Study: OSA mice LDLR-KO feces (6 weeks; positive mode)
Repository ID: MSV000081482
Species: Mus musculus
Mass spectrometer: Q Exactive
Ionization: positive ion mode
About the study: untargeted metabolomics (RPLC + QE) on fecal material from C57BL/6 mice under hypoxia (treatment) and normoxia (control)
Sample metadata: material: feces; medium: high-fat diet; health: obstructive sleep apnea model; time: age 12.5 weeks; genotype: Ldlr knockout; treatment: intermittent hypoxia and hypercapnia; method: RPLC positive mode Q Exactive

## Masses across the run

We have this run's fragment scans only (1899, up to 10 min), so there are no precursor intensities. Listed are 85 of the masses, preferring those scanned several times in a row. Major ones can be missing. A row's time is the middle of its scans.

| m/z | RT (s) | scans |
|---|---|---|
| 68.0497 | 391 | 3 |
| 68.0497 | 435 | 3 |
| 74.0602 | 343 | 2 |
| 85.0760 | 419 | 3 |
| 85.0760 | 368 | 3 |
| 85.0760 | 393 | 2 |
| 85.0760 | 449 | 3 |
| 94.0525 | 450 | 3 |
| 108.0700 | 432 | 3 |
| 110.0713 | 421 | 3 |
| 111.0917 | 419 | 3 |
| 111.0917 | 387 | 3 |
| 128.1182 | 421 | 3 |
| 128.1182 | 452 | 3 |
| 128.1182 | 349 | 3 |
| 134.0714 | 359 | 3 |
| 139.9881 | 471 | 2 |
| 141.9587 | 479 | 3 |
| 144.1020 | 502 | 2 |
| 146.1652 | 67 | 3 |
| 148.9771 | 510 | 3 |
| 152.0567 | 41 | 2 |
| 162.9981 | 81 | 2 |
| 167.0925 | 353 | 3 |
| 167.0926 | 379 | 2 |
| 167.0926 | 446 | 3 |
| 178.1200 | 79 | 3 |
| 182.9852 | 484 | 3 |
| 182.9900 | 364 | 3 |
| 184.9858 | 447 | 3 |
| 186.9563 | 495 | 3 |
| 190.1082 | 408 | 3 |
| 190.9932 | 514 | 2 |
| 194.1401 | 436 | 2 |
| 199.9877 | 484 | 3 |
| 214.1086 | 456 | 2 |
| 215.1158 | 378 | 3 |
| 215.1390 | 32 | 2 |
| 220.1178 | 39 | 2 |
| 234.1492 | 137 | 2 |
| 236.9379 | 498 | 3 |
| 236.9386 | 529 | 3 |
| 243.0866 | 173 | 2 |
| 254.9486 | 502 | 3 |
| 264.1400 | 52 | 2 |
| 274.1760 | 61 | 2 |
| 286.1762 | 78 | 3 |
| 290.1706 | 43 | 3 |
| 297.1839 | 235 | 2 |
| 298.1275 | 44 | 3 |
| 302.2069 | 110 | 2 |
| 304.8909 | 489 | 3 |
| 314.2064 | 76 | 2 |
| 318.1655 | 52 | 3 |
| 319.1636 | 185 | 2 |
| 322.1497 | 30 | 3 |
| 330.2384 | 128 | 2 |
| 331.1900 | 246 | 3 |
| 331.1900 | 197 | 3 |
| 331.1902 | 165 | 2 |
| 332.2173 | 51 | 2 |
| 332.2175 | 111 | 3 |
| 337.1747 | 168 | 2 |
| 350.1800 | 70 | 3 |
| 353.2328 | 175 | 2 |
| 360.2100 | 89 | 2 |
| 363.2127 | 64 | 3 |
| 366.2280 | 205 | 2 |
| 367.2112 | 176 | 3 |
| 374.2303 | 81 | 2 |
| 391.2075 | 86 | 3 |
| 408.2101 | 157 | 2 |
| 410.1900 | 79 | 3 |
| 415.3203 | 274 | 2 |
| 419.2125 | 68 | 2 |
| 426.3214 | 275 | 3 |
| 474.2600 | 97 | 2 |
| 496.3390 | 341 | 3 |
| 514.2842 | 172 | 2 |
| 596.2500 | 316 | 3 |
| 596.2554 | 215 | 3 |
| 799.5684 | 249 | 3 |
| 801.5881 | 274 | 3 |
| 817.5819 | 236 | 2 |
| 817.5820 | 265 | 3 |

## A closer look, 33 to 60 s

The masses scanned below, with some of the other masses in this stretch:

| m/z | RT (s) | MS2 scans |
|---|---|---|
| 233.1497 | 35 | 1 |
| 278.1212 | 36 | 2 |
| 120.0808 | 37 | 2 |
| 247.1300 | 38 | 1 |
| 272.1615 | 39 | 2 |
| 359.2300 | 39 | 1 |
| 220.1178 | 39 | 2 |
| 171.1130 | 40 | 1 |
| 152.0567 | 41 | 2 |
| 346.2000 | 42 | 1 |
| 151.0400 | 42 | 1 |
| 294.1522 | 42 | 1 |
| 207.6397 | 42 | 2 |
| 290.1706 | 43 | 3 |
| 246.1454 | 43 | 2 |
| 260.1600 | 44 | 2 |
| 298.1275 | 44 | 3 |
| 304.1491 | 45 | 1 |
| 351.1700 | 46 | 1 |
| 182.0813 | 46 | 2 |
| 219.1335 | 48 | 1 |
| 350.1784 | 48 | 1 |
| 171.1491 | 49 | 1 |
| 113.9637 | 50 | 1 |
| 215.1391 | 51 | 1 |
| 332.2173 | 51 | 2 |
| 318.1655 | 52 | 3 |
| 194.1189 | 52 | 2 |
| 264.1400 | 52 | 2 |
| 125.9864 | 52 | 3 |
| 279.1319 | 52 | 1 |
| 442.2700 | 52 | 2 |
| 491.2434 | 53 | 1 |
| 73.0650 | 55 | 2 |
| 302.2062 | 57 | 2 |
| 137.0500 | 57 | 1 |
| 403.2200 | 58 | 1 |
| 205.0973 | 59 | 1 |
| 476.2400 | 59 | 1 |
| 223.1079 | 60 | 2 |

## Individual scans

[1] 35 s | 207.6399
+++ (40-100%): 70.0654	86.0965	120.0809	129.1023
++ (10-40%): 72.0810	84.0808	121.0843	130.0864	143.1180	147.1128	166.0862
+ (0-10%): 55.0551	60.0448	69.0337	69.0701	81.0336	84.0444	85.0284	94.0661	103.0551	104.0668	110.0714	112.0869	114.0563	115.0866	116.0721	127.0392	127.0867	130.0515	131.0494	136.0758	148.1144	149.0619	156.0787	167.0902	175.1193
Not annotated.

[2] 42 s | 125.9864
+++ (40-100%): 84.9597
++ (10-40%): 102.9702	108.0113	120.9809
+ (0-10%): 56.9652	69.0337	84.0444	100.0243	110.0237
Reads as calcium adduct ion (CaC3H4NO2+).

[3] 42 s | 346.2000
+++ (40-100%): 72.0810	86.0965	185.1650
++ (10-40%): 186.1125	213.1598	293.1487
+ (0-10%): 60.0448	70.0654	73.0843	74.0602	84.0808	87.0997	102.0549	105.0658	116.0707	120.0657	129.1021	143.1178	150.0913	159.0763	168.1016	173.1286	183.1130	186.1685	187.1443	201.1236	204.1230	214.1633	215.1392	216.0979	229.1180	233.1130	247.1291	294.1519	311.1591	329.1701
Likely formula C15H27N3O6 ([M+H]+, ion C15H28N3O6+).
Chance of each structure for C15H27N3O6 [M+H]+:
Val-Leu-Asp, CC(C)CC(NC(=O)C(N)C(C)C)C(=O)NC(CC(=O)O)C(=O)O, p=0.11
Val-Ile-Asp, CCC(C)C(NC(=O)C(N)C(C)C)C(=O)NC(CC(=O)O)C(=O)O, p=0.05
Leu-Val-Asp, CC(C)CC(N)C(=O)NC(C(=O)NC(CC(=O)O)C(=O)O)C(C)C, p=0.03
not listed, p=0.81
Peaks:
60.0448: C2H6NO+
70.0654: C4H8N+
72.0810: C4H10N+
84.0808: C5H10N+
86.0965: C5H12N+
105.0658: C3H9N2O2+
116.0707: C5H10NO2+
150.0913: C9H12NO+ loss of C6H16N2O5
173.1286: C8H17N2O2+ loss of C7H11NO4
185.1650: C10H21N2O+ loss of C5H7NO5
186.1125: C9H16NO3+ loss of C6H12N2O3
187.1443: C9H19N2O2+ loss of C6H9NO4
201.1236: C9H17N2O3+ loss of C6H11NO3
213.1598: C11H21N2O2+ loss of C4H7NO4
216.0979: C8H14N3O4+ loss of C7H14O2
247.1291: C10H19N2O5+ loss of C5H9NO
293.1487: C15H21N2O4+ loss of 2 H2O + NH3
311.1591: C15H23N2O5+ loss of H2O + NH3

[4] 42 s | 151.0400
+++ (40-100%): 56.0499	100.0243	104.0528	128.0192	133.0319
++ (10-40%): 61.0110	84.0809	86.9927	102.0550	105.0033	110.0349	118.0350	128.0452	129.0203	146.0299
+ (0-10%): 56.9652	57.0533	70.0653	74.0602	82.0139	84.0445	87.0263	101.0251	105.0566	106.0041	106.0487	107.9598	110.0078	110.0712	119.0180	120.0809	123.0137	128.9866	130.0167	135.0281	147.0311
Low-mass fragments fit 102.0550 C4H8NO2+, 84.0809 C5H10N+, 74.0602 C3H8NO+.

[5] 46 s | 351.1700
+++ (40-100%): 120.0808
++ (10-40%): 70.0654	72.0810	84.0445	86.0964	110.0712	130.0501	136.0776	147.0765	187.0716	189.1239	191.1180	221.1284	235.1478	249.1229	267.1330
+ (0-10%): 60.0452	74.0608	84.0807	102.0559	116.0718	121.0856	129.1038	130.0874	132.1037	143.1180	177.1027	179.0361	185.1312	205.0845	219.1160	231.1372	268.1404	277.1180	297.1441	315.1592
Low-mass fragments fit 130.0501 C5H8NO3+, 120.0808 C8H10N+, 102.0559 C4H8NO2+, 86.0964 C5H12N+, 84.0807 C5H10N+, 84.0445 C4H6NO+, 72.0810 C4H10N+, 70.0654 C4H8N+.

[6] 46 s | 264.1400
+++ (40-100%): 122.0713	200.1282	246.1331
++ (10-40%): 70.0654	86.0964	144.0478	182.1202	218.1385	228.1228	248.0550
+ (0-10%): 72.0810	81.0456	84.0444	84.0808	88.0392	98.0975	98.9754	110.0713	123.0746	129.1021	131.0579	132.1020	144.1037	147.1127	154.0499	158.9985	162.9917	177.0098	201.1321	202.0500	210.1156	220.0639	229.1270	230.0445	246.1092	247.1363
Low-mass fragments fit 86.0964 C5H12N+, 84.0808 C5H10N+, 84.0444 C4H6NO+, 72.0810 C4H10N+, 70.0654 C4H8N+.

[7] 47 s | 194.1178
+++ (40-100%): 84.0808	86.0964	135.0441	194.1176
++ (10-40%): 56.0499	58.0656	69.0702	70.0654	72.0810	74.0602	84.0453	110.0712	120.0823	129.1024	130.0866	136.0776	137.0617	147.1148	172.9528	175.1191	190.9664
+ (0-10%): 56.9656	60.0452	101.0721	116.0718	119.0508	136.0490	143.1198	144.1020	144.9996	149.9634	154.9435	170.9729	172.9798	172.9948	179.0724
Likely formula C11H15NO2 ([M+H]+, ion C11H16NO2+).
Chance of each structure for C11H15NO2 [M+H]+:
1-(2,3-dihydro-1,4-benzodioxin-3-yl)-N-methylethanamine, CNC(C)C1COc2ccccc2O1, p=0.22
N-(2,3-dihydro-1,4-benzodioxin-3-ylmethyl)ethanamine, CCNCC1COc2ccccc2O1, p=0.03
not listed, p=0.75
Peaks:
56.0499: C3H6N+ loss of C8H10O2
58.0656: C3H8N+ loss of C8H8O2
60.0452: C2H6NO+ loss of C9H10O
69.0702: C5H9+ loss of C6H7NO2
70.0654: C4H8N+ loss of C7H8O2
72.0810: C4H10N+ loss of C7H6O2
74.0602: C3H8NO+ loss of C8H8O
84.0453: C4H6NO+ loss of C7H10O
84.0808: C5H10N+ loss of C6H6O2
86.0964: C5H12N+ loss of C6H4O2
116.0718: C5H10NO2+ loss of C6H6
130.0866: C6H12NO2+ loss of C5H4
135.0441: C8H7O2+ loss of C3H9N
144.1020: C7H14NO2+ loss of C4H2
194.1176: C11H16NO2+ precursor

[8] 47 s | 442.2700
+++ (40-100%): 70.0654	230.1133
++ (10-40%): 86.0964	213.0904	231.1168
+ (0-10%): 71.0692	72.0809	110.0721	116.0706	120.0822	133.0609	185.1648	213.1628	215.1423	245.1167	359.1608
Ion formula probably C25H36N3O4+. The call may need more than this one scan.
Chance of each structure for C25H35N3O4 [M+H]+:
O=C(CCc1ccccc1O)NCCCCNCCCNC(=O)CCc1ccccc1O (in silico), p=0.10
not listed, p=0.90
Peaks:
70.0654: C4H8N+
72.0809: C4H10N+
86.0964: C5H12N+
116.0706: C5H10NO2+
133.0609: C4H9N2O3+
185.1648: C10H21N2O+
213.0904: C14H13O2+
230.1133: C9H16N3O4+

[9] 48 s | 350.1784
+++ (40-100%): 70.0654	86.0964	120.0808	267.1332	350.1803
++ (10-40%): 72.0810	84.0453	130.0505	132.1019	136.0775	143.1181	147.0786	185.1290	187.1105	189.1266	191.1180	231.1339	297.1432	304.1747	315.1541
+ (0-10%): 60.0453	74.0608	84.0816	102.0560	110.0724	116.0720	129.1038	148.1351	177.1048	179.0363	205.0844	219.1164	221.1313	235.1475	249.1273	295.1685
Neutral losses: CH2O2 to 304.1747. Low-mass fragments fit 130.0505 C5H8NO3+, 120.0808 C8H10N+, 102.0560 C4H8NO2+, 86.0964 C5H12N+, 84.0816 C5H10N+, 84.0453 C4H6NO+, 74.0608 C3H8NO+, 72.0810 C4H10N+, 70.0654 C4H8N+, 60.0453 C2H6NO+.

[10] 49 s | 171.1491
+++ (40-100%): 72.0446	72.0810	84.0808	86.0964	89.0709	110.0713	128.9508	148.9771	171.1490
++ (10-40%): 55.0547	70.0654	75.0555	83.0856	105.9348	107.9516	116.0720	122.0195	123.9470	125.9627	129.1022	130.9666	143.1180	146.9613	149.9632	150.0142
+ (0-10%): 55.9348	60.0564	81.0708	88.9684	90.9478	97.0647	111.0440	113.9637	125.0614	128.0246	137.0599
Likely formula C9H18N2O ([M+H]+, ion C9H19N2O+).
Peaks:
55.0547: C4H7+ loss of C5H12N2O
70.0654: C4H8N+ loss of C5H11NO
72.0446: C3H6NO+ loss of C6H13N
72.0810: C4H10N+ loss of C5H9NO
75.0555: C2H7N2O+ loss of C7H12
81.0708: C6H9+ loss of C3H10N2O
83.0856: C6H11+ loss of C3H8N2O
84.0808: C5H10N+ loss of C4H9NO
86.0964: C5H12N+ loss of C4H7NO
89.0709: C3H9N2O+ loss of C6H10
97.0647: C6H9O+ loss of C3H10N2
129.1022: C6H13N2O+ loss of C3H6
143.1180: C7H15N2O+ loss of C2H4
171.1490: C9H19N2O+ precursor

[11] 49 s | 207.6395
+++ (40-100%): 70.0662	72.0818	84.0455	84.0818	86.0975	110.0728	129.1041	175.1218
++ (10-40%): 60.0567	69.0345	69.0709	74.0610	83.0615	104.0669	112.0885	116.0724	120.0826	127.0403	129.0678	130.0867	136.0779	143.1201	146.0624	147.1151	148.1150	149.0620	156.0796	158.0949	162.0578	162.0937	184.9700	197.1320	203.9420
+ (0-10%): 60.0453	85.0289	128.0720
No annotation.

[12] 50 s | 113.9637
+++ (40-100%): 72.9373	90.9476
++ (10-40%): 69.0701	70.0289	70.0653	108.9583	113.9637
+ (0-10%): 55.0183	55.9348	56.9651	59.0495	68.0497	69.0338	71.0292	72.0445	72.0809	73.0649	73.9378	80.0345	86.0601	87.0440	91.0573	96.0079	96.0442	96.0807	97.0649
Reads as iron adduct ion (FeC2H4NO+).

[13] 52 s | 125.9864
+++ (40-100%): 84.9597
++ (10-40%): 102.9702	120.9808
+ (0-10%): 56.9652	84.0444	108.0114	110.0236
Reads as calcium adduct ion (CaC3H4NO2+).

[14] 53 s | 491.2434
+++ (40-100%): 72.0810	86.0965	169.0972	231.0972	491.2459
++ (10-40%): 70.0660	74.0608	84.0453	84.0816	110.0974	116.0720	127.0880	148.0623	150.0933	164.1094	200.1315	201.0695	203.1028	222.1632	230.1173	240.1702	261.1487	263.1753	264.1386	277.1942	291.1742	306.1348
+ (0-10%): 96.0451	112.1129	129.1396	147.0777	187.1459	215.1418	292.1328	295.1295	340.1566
Low-mass fragments fit 129.1396 C7H17N2+, 112.1129 C7H14N+, 110.0974 C7H12N+, 96.0451 C5H6NO+, 86.0965 C5H12N+, 84.0816 C5H10N+, 84.0453 C4H6NO+, 74.0608 C3H8NO+, 72.0810 C4H10N+, 70.0660 C4H8N+.

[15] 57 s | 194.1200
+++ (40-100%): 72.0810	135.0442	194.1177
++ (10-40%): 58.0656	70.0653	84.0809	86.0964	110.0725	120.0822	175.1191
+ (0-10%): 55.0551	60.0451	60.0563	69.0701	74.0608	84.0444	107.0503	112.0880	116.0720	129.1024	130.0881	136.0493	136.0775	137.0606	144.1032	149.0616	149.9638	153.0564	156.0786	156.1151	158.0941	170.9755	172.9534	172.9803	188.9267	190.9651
Low-mass fragments fit 107.0503 C7H7O+, 86.0964 C5H12N+, 74.0608 C3H8NO+, 72.0810 C4H10N+, 58.0656 C3H8N+, 55.0551 C4H7+.

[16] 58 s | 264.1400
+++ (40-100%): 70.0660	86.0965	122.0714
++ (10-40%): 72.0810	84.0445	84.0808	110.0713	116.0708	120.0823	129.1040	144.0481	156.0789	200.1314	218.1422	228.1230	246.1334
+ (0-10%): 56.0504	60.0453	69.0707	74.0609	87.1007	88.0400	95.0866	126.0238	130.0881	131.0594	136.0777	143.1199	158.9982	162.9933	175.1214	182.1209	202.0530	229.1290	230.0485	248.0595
Low-mass fragments fit 95.0866 C7H11+, 88.0400 C3H6NO2+, 86.0965 C5H12N+, 84.0808 C5H10N+, 84.0445 C4H6NO+, 74.0609 C3H8NO+, 72.0810 C4H10N+, 70.0660 C4H8N+, 69.0707 C5H9+, 60.0453 C2H6NO+, 56.0504 C3H6N+.

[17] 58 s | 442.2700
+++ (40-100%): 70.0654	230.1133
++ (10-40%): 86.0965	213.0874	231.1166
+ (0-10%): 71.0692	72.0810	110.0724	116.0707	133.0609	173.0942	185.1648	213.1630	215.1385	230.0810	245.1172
Ion formula probably C25H36N3O4+. The call may need more than this one scan.
Peaks:
70.0654: C4H8N+
72.0810: C4H10N+
86.0965: C5H12N+
116.0707: C5H10NO2+
133.0609: C4H9N2O3+
185.1648: C10H21N2O+
213.0874: C9H13N2O4+
230.1133: C9H16N3O4+

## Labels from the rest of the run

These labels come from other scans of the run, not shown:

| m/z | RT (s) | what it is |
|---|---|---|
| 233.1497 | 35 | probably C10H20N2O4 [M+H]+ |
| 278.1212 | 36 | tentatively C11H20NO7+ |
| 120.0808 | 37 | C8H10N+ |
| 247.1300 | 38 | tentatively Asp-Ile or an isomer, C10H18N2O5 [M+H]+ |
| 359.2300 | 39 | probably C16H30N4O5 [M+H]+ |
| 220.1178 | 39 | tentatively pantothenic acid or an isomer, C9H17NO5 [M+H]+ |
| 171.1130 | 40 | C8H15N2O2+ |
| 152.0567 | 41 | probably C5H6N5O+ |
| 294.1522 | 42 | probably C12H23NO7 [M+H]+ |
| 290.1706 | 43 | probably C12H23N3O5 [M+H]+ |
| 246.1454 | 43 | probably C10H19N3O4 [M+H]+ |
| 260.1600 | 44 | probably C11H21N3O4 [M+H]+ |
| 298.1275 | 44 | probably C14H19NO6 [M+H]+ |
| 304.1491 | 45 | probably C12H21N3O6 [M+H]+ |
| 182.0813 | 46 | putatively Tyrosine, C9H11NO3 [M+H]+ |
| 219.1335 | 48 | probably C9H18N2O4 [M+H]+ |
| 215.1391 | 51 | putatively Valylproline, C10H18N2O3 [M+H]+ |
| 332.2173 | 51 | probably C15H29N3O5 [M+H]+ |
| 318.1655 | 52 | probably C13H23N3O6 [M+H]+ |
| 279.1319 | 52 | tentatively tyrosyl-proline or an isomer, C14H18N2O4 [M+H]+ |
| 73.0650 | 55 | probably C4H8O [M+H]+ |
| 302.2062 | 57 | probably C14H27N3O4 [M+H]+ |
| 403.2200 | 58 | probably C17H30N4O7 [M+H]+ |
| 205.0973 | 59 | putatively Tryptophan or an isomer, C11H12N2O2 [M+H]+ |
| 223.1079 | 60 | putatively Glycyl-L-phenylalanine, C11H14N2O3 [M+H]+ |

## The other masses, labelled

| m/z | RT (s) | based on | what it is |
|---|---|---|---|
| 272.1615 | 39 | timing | probably [M+H-H2O]+ of the molecule that gives 290.1706 (C12H23N3O5) |
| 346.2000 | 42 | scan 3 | probably C15H27N3O6 [M+H]+ |
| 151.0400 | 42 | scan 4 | not assigned |
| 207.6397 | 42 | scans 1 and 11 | not assigned |
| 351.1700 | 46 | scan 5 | not assigned |
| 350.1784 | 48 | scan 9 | not assigned |
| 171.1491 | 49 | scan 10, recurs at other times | probably C9H18N2O [M+H]+ (perhaps background, or a peak's tail) |
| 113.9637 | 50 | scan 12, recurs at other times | probably an iron adduct ion (perhaps background, or a peak's tail) |
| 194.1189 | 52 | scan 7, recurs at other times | probably C11H15NO2 [M+H]+ (perhaps background, or a peak's tail) |
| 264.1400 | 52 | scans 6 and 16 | not assigned |
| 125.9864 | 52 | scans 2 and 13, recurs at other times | probably a calcium adduct ion (perhaps background, or a peak's tail) |
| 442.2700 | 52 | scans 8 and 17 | tentatively C25H36N3O4+ |
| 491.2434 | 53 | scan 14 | not assigned |
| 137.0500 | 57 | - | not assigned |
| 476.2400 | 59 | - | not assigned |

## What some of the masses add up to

- At 43 s, 2 masses probably come from one molecule, C12H23N3O5: 290.1706 [M+H]+ and 272.1615 [M+H-H2O]+.